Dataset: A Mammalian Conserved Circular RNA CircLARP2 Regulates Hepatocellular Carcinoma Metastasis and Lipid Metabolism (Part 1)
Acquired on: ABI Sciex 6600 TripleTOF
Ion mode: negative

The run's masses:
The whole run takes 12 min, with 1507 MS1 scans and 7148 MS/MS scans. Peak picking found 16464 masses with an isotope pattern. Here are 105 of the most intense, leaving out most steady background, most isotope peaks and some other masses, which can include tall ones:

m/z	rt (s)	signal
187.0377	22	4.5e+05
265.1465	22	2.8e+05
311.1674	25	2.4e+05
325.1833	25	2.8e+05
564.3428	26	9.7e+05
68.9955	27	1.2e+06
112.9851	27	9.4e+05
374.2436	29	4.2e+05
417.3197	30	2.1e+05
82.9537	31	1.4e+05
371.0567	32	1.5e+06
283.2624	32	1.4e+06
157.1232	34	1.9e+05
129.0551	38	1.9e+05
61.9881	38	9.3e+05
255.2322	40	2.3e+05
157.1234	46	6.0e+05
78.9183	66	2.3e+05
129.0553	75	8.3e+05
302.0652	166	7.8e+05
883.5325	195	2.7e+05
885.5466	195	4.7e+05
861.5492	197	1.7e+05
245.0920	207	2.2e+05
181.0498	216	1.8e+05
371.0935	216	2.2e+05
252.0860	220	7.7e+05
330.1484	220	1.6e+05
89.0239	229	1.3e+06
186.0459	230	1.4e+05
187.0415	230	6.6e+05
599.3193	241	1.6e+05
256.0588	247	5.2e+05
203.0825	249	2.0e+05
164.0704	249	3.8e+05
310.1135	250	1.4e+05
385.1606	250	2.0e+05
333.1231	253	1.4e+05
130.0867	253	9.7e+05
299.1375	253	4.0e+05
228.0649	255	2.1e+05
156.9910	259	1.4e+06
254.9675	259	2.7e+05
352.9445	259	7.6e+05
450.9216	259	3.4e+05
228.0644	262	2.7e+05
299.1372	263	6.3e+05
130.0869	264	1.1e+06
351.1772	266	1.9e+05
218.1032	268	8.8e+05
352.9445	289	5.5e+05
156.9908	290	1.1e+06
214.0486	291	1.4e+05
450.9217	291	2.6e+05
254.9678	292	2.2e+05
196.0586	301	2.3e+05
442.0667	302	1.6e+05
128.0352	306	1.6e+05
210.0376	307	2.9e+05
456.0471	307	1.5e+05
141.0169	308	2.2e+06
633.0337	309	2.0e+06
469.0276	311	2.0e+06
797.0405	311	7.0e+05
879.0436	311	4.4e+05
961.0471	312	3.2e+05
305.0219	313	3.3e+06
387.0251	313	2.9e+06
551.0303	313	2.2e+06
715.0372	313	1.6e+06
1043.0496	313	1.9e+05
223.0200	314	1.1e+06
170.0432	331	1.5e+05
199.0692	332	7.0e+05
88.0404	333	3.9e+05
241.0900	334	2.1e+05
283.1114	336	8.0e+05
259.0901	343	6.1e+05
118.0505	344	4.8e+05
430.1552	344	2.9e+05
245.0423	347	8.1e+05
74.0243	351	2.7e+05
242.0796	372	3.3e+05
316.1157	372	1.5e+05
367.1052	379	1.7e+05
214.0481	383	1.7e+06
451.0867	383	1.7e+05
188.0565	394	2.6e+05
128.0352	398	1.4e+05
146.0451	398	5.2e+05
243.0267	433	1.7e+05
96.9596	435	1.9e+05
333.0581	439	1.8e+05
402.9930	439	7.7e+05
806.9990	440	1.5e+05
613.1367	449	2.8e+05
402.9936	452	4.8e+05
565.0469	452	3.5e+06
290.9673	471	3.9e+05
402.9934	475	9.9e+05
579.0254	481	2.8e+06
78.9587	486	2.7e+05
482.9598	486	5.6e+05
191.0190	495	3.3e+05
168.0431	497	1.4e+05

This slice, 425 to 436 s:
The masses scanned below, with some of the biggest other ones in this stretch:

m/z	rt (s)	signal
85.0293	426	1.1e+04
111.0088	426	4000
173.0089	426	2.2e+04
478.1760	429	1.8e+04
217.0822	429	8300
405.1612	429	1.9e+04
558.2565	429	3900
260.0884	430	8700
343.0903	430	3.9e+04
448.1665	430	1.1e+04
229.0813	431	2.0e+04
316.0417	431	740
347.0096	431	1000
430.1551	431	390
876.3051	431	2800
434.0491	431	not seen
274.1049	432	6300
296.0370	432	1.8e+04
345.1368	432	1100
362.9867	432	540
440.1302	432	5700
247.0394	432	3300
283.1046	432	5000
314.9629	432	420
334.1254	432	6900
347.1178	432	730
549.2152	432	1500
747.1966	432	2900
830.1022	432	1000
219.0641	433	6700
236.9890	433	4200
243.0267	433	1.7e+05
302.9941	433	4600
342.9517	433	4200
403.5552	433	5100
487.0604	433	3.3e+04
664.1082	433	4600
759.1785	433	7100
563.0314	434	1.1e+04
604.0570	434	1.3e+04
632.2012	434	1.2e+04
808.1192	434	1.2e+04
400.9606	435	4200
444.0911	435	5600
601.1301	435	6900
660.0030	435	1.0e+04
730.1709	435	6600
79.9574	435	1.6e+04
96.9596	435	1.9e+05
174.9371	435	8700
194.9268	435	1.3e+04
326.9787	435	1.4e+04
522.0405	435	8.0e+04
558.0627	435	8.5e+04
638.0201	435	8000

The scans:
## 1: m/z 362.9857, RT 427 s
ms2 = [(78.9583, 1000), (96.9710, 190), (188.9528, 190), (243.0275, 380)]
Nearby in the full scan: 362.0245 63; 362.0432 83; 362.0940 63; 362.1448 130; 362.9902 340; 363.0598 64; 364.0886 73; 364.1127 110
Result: Reads as inorganic or metal-containing ion.

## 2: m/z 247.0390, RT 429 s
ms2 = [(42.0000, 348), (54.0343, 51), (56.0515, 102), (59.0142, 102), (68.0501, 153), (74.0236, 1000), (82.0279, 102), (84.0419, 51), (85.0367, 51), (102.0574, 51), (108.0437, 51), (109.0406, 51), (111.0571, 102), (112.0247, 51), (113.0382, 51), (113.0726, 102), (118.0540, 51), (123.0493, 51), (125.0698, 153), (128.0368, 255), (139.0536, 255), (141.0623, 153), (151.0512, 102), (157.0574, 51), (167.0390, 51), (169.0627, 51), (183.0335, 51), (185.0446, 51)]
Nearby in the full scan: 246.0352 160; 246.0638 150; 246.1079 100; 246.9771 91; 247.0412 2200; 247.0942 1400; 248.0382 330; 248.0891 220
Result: C8H11N2O5S-; most likely C8H12N2O5S as [M-H]-. No structure assigned. A better scan would help confirm this.
Possible structures for C8H12N2O5S [M-H]- (probability):
  O=C(O)CNC(=O)C1CSCC(C(=O)O)N1 (in silico) 12%
  other 88%
Assigned peaks:
  42.0000 = CNO-
  54.0343 = C3H4N-
  56.0515 = C3H6N-
  59.0142 = C2H3O2-
  68.0501 = C4H6N-
  74.0236 = C2H4NO2-
  102.0574 = C4H8NO2-
  108.0437 = C6H6NO-
  109.0406 = C5H5N2O-
  111.0571 = C5H7N2O-
  112.0247 = CH6NO5-
  113.0726 = C5H9N2O-
  128.0368 = C5H6NO3-
  151.0512 = C7H7N2O2- (CH4O3S lost)
  169.0627 = C7H9N2O3- (CH2O2S lost)
  185.0446 = C8H9O5- (H2N2S lost)

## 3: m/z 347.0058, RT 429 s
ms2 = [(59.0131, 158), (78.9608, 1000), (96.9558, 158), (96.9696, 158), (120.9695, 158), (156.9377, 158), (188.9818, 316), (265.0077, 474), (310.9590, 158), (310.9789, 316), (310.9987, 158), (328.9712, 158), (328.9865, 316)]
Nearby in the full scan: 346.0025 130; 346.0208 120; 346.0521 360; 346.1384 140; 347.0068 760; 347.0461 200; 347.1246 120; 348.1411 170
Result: Reads as inorganic or metal-containing ion.

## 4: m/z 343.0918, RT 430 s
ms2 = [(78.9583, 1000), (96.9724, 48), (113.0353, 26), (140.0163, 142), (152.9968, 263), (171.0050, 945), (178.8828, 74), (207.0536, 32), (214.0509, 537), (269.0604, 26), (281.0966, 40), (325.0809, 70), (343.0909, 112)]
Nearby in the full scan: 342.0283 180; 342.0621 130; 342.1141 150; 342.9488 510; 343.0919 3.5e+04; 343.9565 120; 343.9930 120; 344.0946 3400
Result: C10H20N2O9P-; most likely C10H21N2O9P as [M-H]-. No structure assigned. Likely class: Carboxylic acids and derivatives.
Possible structures for C10H21N2O9P [M-H]- (probability):
  NC(CCC(=O)NCCOP(=O)(O)OCC(O)CO)C(=O)O (in silico) 20%
  NC(=O)CCC(NCCOP(=O)(O)OCC(O)CO)C(=O)O (in silico) 3%
  other 77%
Assigned peaks:
  78.9583 = O3P-
  152.9968 = C3H6O5P-
  325.0809 = C10H18N2O8P- (H2O lost)
  343.0909 = C10H20N2O9P- precursor

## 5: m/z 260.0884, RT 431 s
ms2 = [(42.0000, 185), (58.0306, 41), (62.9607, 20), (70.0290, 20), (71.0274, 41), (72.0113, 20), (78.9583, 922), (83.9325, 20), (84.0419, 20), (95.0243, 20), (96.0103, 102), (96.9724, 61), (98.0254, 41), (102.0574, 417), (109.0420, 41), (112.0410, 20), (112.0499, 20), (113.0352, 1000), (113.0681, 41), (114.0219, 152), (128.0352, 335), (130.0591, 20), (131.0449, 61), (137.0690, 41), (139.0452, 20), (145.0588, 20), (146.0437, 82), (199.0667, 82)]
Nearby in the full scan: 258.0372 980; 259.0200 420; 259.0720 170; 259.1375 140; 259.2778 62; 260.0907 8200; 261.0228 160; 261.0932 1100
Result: C9H14N3O6-; most likely C9H15N3O6 as [M-H]-. No structure assigned. Likely class: Carboxylic acids and derivatives.
Possible structures for C9H15N3O6 [M-H]- (probability):
  Asn-Glu, NC(=O)CC(N)C(=O)NC(CCC(=O)O)C(=O)O 34%
  other 66%
Assigned peaks:
  42.0000 = CNO-
  58.0306 = C2H4NO-
  96.0103 = C4H2NO2-
  98.0254 = C4H4NO2-
  102.0574 = C4H8NO2-
  109.0420 = C5H5N2O-
  113.0352 = C4H5N2O2-
  128.0352 = C5H6NO3-
  131.0449 = C4H7N2O3-

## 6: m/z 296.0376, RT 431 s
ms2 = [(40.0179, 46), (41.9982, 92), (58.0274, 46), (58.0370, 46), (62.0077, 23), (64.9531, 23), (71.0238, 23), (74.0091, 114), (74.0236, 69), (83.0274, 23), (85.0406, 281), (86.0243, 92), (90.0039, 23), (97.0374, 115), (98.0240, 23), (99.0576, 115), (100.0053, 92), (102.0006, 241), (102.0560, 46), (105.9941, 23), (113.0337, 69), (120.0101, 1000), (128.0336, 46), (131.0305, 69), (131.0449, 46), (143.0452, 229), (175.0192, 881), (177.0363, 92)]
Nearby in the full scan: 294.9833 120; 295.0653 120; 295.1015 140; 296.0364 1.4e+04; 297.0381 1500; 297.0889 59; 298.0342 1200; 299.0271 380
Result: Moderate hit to Cystinylglycine, NC(CSSCC(N)C(=O)NCC(=O)O)C(=O)O; C8H15N3O5S2 as [M-H]-. The formula is firmer than the structure. Class: Organic acids and derivatives > Carboxylic acids and derivatives.
Assigned peaks:
  85.0406 = C3H5N2O-
  86.0243 = C3H4NO2-
  100.0053 = C3H2NO3-
  102.0006 = C3H4NOS-
  128.0336 = C5H6NO3-
  143.0452 = C5H7N2O3-
  175.0192 = C5H7N2O3S-

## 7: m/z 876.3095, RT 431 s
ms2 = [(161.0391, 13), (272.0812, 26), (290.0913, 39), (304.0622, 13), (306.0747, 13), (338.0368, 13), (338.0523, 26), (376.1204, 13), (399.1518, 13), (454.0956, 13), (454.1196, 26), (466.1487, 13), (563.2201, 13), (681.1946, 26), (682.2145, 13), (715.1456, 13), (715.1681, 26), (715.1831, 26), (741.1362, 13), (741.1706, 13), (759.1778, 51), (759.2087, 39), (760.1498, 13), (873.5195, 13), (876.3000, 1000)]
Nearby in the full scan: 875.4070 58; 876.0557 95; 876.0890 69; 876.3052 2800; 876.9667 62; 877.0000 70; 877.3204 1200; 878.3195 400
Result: Ion formula probably C33H54N3O24-.
Possible structures for C33H55N3O24 [M-H]- (probability):
  alpha-Neu5Ac-(2->3)-Gal-(1->3)-[beta-GlcNAc-(1->6)]-GalNAc, CC(=O)NC1C(OCC2OC(O)C(NC(C)=O)C(OC3OC(CO)C(O)C(OC4(C(=O)O)CC(O)C(NC(C)=O)C(C(O)C(O)CO)O4)C3O)C2O)OC(CO)C(O)C1O 11%
  CC(=O)NC1C(OC2C(CO)OC(OC3C(O)C(CO)OC(O)C3NC(C)=O)C(O)C2OC2(C(=O)O)CC(O)C(NC(C)=O)C(C(O)C(O)CO)O2)OC(CO)C(O)C1O 5%
  alpha-Neup5Ac-(2->3)-Galp-(1->4)-GlcpNAc-(1->6)-GalpNAc, CC(=O)NC1C(O)OC(COC2OC(CO)C(OC3OC(CO)C(O)C(OC4(C(=O)O)CC(O)C(NC(C)=O)C(C(O)C(O)CO)O4)C3O)C(O)C2NC(C)=O)C(O)C1O 4%
  alpha-Neup5Ac-(2->3)-Galp-(1->4)-GlcpNAc-(1->3)-GalpNAc, CC(=O)NC1C(OC2C(O)C(CO)OC(O)C2NC(C)=O)OC(CO)C(OC2OC(CO)C(O)C(OC3(C(=O)O)CC(O)C(NC(C)=O)C(C(O)C(O)CO)O3)C2O)C1O 3%
  CC(=O)NC1C(O)CC(OCC2OC(O)C(NC(C)=O)C(OC3OC(CO)C(O)C(OC4OC(CO)C(O)C(O)C4O)C3NC(C)=O)C2O)(C(=O)O)OC1C(O)C(O)CO 3%
  other 74%
Assigned peaks:
  272.0812 = C17H10N3O-
  290.0913 = C17H12N3O2-
  338.0523 = C14H12NO9-
  563.2201 = C21H39O17-
  715.1831 = C22H39N2O24-
  759.1778 = C28H39O24-
  759.2087 = C31H39N2O20-
  876.3000 = C33H54N3O24- precursor

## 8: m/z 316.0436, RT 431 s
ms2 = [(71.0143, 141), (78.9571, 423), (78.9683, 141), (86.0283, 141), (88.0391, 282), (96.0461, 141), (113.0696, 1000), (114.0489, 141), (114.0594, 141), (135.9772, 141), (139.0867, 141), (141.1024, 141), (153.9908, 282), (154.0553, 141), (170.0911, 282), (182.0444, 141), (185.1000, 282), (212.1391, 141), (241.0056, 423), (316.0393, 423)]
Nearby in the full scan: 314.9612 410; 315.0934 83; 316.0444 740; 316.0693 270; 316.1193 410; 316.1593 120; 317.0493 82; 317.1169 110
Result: Small ions: 88.0391 C3H6NO2-, 71.0143 C3H3O2-. The spectrum may be mixed.

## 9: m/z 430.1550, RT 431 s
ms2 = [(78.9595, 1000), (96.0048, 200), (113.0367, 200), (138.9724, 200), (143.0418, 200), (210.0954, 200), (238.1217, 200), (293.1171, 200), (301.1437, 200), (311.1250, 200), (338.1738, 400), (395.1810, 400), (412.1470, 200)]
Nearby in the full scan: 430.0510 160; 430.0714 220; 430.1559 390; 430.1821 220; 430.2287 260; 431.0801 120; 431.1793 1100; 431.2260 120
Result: Ion formula probably C16H24N5O9-. Another ion of the same compound would help confirm this. Some main peaks are unassigned, so the spectrum may be mixed. The spectrum may be mixed.

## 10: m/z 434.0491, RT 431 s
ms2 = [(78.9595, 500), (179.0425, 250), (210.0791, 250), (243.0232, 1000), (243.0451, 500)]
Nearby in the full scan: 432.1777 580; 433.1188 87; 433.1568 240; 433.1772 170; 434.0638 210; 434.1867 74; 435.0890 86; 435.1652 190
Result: Ranked ion formulas (unconfirmed): C15H17NO12P-, score 0.11.

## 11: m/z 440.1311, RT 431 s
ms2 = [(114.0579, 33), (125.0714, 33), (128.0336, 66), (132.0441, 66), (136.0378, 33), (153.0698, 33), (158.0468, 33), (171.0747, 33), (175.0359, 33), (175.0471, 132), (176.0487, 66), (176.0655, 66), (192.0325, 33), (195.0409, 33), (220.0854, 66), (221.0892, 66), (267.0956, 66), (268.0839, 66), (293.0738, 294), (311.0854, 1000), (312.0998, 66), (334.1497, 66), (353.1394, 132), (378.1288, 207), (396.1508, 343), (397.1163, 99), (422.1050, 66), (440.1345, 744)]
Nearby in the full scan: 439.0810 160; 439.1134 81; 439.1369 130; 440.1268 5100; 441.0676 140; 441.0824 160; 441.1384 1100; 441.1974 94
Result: Tentatively folic acid, Nc1nc(=O)c2nc(CNc3ccc(C(=O)NC(CCC(=O)O)C(=O)O)cc3)cnc2[nH]1 (C19H19N7O6, [M-H]-). Likely class: Carboxylic acids and derivatives.
Possible structures for C19H19N7O6 [M-H]- (probability):
  folic acid, Nc1nc(=O)c2nc(CNc3ccc(C(=O)NC(CCC(=O)O)C(=O)O)cc3)cnc2[nH]1 58%
  Nc1nc2nc(CNc3ccc(C(=O)NC(CCC(=O)O)C(=O)O)cc3)cnc2c(=O)[nH]1 19%
  Cc1nc2nc(N)[nH]c(=O)c2nc1Nc1ccc(C(=O)NC(CCC(=O)O)C(=O)O)cc1 5%
  Nc1nc2ncc(CNc3ccc(C(=O)OC(=O)C(N)CCC(=O)O)cc3)nc2c(=O)[nH]1 4%
  other 14%
Assigned peaks:
  175.0471 = C4H7N4O4-
  353.1394 = C17H17N6O3- (C2HNO3 lost)
  440.1345 = C19H18N7O6- precursor

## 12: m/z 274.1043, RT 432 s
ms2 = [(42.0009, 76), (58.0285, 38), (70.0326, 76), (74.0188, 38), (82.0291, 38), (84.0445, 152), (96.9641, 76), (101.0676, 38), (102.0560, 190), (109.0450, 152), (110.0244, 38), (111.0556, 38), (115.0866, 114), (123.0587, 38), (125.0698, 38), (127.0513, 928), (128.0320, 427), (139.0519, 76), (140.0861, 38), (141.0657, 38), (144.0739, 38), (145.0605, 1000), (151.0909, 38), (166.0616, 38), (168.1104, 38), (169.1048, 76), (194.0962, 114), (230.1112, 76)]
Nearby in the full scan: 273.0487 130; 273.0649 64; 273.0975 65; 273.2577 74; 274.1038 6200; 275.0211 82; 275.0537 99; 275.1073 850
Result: C10H16N3O6-; most likely C10H17N3O6 as [M-H]-. No structure assigned. Likely class: Carboxylic acids and derivatives.
Assigned peaks:
  84.0445 = C4H6NO-
  102.0560 = C4H8NO2-
  115.0866 = C5H11N2O-
  127.0513 = C5H7N2O2-
  139.0519 = C6H7N2O2-
  145.0605 = C5H9N2O3-

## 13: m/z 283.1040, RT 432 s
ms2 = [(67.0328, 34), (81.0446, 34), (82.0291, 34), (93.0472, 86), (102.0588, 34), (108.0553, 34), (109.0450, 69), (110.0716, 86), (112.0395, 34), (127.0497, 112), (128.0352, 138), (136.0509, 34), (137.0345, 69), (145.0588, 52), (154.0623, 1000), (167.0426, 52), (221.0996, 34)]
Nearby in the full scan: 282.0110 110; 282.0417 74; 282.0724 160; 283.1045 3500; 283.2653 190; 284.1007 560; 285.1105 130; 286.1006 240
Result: C11H15N4O5-; most likely C11H16N4O5 as [M-H]-. No structure assigned. Likely class: Carboxylic acids and derivatives.
Possible structures for C11H16N4O5 [M-H]- (probability):
  gamma-Glu-His, NC(CCC(=O)NC(Cc1cnc[nH]1)C(=O)O)C(=O)O 50%
  other 50%
Assigned peaks:
  93.0472 = C5H5N2-
  110.0716 = C5H8N3-
  127.0497 = C5H7N2O2-
  128.0352 = C5H6NO3-
  137.0345 = C6H5N2O2-
  154.0623 = C6H8N3O2-

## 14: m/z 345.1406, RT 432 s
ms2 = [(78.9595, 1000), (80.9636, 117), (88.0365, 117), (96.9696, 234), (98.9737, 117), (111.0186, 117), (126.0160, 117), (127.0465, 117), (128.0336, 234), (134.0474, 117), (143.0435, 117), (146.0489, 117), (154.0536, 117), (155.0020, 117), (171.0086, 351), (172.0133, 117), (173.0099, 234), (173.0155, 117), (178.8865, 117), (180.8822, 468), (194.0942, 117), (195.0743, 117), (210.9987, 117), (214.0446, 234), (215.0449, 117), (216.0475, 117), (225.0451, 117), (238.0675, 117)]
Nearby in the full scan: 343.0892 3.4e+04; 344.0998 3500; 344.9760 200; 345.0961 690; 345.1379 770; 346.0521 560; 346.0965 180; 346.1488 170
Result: Ion formula probably C13H21N4O7-. Another ion of the same compound would help confirm this. Some main peaks are unassigned, so the spectrum may be mixed. The spectrum may be mixed.

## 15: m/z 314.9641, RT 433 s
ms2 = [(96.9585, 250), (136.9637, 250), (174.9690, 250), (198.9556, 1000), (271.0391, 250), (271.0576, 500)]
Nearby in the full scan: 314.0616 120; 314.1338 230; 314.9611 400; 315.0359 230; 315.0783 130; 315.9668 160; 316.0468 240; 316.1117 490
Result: Reads as inorganic or metal-containing ion. The spectrum may be mixed.

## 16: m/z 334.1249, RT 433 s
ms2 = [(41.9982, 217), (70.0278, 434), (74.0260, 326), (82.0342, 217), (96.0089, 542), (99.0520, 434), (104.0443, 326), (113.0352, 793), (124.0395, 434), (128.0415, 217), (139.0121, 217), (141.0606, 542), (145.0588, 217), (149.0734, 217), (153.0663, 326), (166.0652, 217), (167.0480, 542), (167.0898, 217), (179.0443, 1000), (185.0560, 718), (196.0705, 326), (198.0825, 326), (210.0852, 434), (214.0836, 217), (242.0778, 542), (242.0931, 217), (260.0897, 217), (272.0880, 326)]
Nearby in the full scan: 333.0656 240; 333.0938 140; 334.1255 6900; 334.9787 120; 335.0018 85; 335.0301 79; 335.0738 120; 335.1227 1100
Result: Comes out with scan 12, and together they fit one molecule, C10H17N3O6, as [M-H]- there and [M+CH3COO]- here. Without that clue: Small ions: 74.0260 C2H4NO2-. Often a marker: 74.0260 (glycinate); isomers are possible.

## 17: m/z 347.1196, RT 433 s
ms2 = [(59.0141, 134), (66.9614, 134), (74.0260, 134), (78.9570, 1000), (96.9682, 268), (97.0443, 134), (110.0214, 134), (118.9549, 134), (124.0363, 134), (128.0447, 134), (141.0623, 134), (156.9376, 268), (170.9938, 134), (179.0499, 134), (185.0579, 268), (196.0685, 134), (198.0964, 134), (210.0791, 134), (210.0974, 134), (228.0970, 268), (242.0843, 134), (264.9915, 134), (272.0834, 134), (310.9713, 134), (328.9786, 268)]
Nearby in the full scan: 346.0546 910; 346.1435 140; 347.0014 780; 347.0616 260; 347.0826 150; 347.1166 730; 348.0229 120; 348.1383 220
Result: Small ions: 74.0260 C2H4NO2-, 59.0141 C2H3O2-. The spectrum may be mixed.

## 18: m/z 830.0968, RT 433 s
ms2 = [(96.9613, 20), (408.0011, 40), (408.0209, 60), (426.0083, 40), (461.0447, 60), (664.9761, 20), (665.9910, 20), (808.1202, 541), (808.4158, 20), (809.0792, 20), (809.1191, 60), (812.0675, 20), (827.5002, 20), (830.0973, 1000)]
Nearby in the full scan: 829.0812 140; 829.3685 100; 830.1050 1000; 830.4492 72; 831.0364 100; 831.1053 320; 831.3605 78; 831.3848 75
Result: Composition C23H36N7NaO17P3S-; not identified further. Another ion of the same compound would help confirm this.

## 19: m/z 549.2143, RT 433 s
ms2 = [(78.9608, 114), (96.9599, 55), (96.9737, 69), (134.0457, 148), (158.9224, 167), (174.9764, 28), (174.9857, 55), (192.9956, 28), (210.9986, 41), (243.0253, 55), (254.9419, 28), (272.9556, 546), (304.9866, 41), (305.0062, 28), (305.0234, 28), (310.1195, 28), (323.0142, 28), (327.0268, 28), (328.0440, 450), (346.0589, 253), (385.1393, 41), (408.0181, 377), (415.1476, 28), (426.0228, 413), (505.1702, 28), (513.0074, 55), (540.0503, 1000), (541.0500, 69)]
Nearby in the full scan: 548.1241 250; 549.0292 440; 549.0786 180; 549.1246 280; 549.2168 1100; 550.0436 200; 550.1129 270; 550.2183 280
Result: Composition C20H33N6O12-; not identified further. Another ion of the same compound would help confirm this. Some main peaks are unassigned, so the spectrum may be mixed. The spectrum may be mixed.

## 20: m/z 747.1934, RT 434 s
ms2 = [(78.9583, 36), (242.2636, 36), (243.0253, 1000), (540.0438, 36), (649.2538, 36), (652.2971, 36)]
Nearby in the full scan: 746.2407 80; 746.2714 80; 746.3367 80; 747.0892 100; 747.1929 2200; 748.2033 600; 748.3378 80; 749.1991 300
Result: Ranked ion formulas (unconfirmed): C35H41O14P2-, score 0.29.

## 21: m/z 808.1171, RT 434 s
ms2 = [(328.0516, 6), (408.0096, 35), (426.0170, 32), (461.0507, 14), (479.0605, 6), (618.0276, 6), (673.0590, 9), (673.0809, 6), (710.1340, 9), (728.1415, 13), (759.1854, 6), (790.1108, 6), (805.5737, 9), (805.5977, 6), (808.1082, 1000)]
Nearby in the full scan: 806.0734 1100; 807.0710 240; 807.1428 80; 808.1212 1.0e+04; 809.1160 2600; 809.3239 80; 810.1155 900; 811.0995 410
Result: [M-H]- of C23H38N7O17P3S. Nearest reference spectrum Acetyl-CoA, CC(=O)SCCNC(=O)CCNC(=O)C(O)C(C)(C)COP(=O)(O)OP(=O)(O)OCC1OC(n2cnc3c(N)ncnc32)C(O)C1OP(=O)(O)O; the fit is partial, so an isomer is as likely. Compound class: Lipids and lipid-like molecules / Fatty Acyls.
Assigned peaks:
  790.1108 = C23H35N7O16P3S- (H2O lost)
  808.1082 = C23H37N7O17P3S- precursor

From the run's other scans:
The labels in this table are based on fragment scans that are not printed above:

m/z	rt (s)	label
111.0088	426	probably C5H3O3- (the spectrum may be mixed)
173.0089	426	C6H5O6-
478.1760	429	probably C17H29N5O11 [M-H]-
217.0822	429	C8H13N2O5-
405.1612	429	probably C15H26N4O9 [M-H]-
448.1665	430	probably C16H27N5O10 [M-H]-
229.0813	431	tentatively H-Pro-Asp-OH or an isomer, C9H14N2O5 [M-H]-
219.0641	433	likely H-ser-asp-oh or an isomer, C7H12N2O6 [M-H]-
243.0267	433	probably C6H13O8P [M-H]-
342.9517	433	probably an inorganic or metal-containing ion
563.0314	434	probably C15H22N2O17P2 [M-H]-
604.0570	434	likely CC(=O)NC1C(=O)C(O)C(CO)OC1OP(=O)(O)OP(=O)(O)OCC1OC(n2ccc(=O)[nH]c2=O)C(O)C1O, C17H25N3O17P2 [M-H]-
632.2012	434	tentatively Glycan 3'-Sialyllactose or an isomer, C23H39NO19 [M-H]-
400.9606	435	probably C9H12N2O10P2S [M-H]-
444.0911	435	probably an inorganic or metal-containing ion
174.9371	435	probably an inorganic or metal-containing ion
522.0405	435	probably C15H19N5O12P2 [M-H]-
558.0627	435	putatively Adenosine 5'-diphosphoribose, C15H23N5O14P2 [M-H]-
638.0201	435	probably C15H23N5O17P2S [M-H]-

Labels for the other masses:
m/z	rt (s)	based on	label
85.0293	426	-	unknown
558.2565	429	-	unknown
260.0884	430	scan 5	probably C9H15N3O6 [M-H]-
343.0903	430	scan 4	probably C10H21N2O9P [M-H]-
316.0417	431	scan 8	unknown
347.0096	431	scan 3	probably an inorganic or metal-containing ion
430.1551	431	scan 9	tentatively C16H24N5O9- (the spectrum may be mixed)
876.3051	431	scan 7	tentatively C33H54N3O24-
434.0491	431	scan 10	unknown
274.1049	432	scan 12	probably C10H17N3O6 [M-H]-
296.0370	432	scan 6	tentatively Cystinylglycine or an isomer, C8H15N3O5S2 [M-H]-
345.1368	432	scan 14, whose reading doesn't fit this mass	unknown
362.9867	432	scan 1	probably an inorganic or metal-containing ion
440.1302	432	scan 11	tentatively folic acid, C19H19N7O6 [M-H]-
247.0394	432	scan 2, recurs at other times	probably C8H12N2O5S [M-H]- (perhaps background, or a peak's tail)
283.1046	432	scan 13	probably C11H16N4O5 [M-H]-
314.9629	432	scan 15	probably an inorganic or metal-containing ion
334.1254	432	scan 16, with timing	probably [M+CH3COO]- of the molecule that gives 274.1049 (C10H17N3O6)
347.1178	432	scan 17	unknown
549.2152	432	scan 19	probably C20H33N6O12- (the spectrum may be mixed)
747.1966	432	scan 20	unknown
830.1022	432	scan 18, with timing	probably [M+Na-2H]- of the molecule that gives 808.1192 (tentatively Acetyl-CoA or an isomer)
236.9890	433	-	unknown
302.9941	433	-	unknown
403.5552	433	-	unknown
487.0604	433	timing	probably [2M-H]- of the molecule that gives 243.0267 (C6H13O8P)
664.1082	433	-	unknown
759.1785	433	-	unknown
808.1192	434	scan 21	tentatively Acetyl-CoA or an isomer, C23H38N7O17P3S [M-H]-
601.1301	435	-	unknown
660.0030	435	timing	probably [M+Na-2H]- of the molecule that gives 638.0201 (C15H23N5O17P2S)
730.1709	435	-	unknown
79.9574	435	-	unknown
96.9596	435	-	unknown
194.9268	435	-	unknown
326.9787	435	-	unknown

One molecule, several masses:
- At 432 s, 2 masses probably come from one molecule, C10H17N3O6: 274.1049 [M-H]- and 334.1254 [M+CH3COO]-.
- At 433 s, 2 masses probably come from one molecule, C6H13O8P: 243.0267 [M-H]- and 487.0604 [2M-H]-.
- At 434 s, 2 masses probably come from one molecule, tentatively Acetyl-CoA or an isomer (C23H38N7O17P3S): 808.1192 [M-H]- and 830.1022 [M+Na-2H]-.
- At 435 s, 2 masses probably come from one molecule, C15H23N5O17P2S: 638.0201 [M-H]- and 660.0030 [M+Na-2H]-.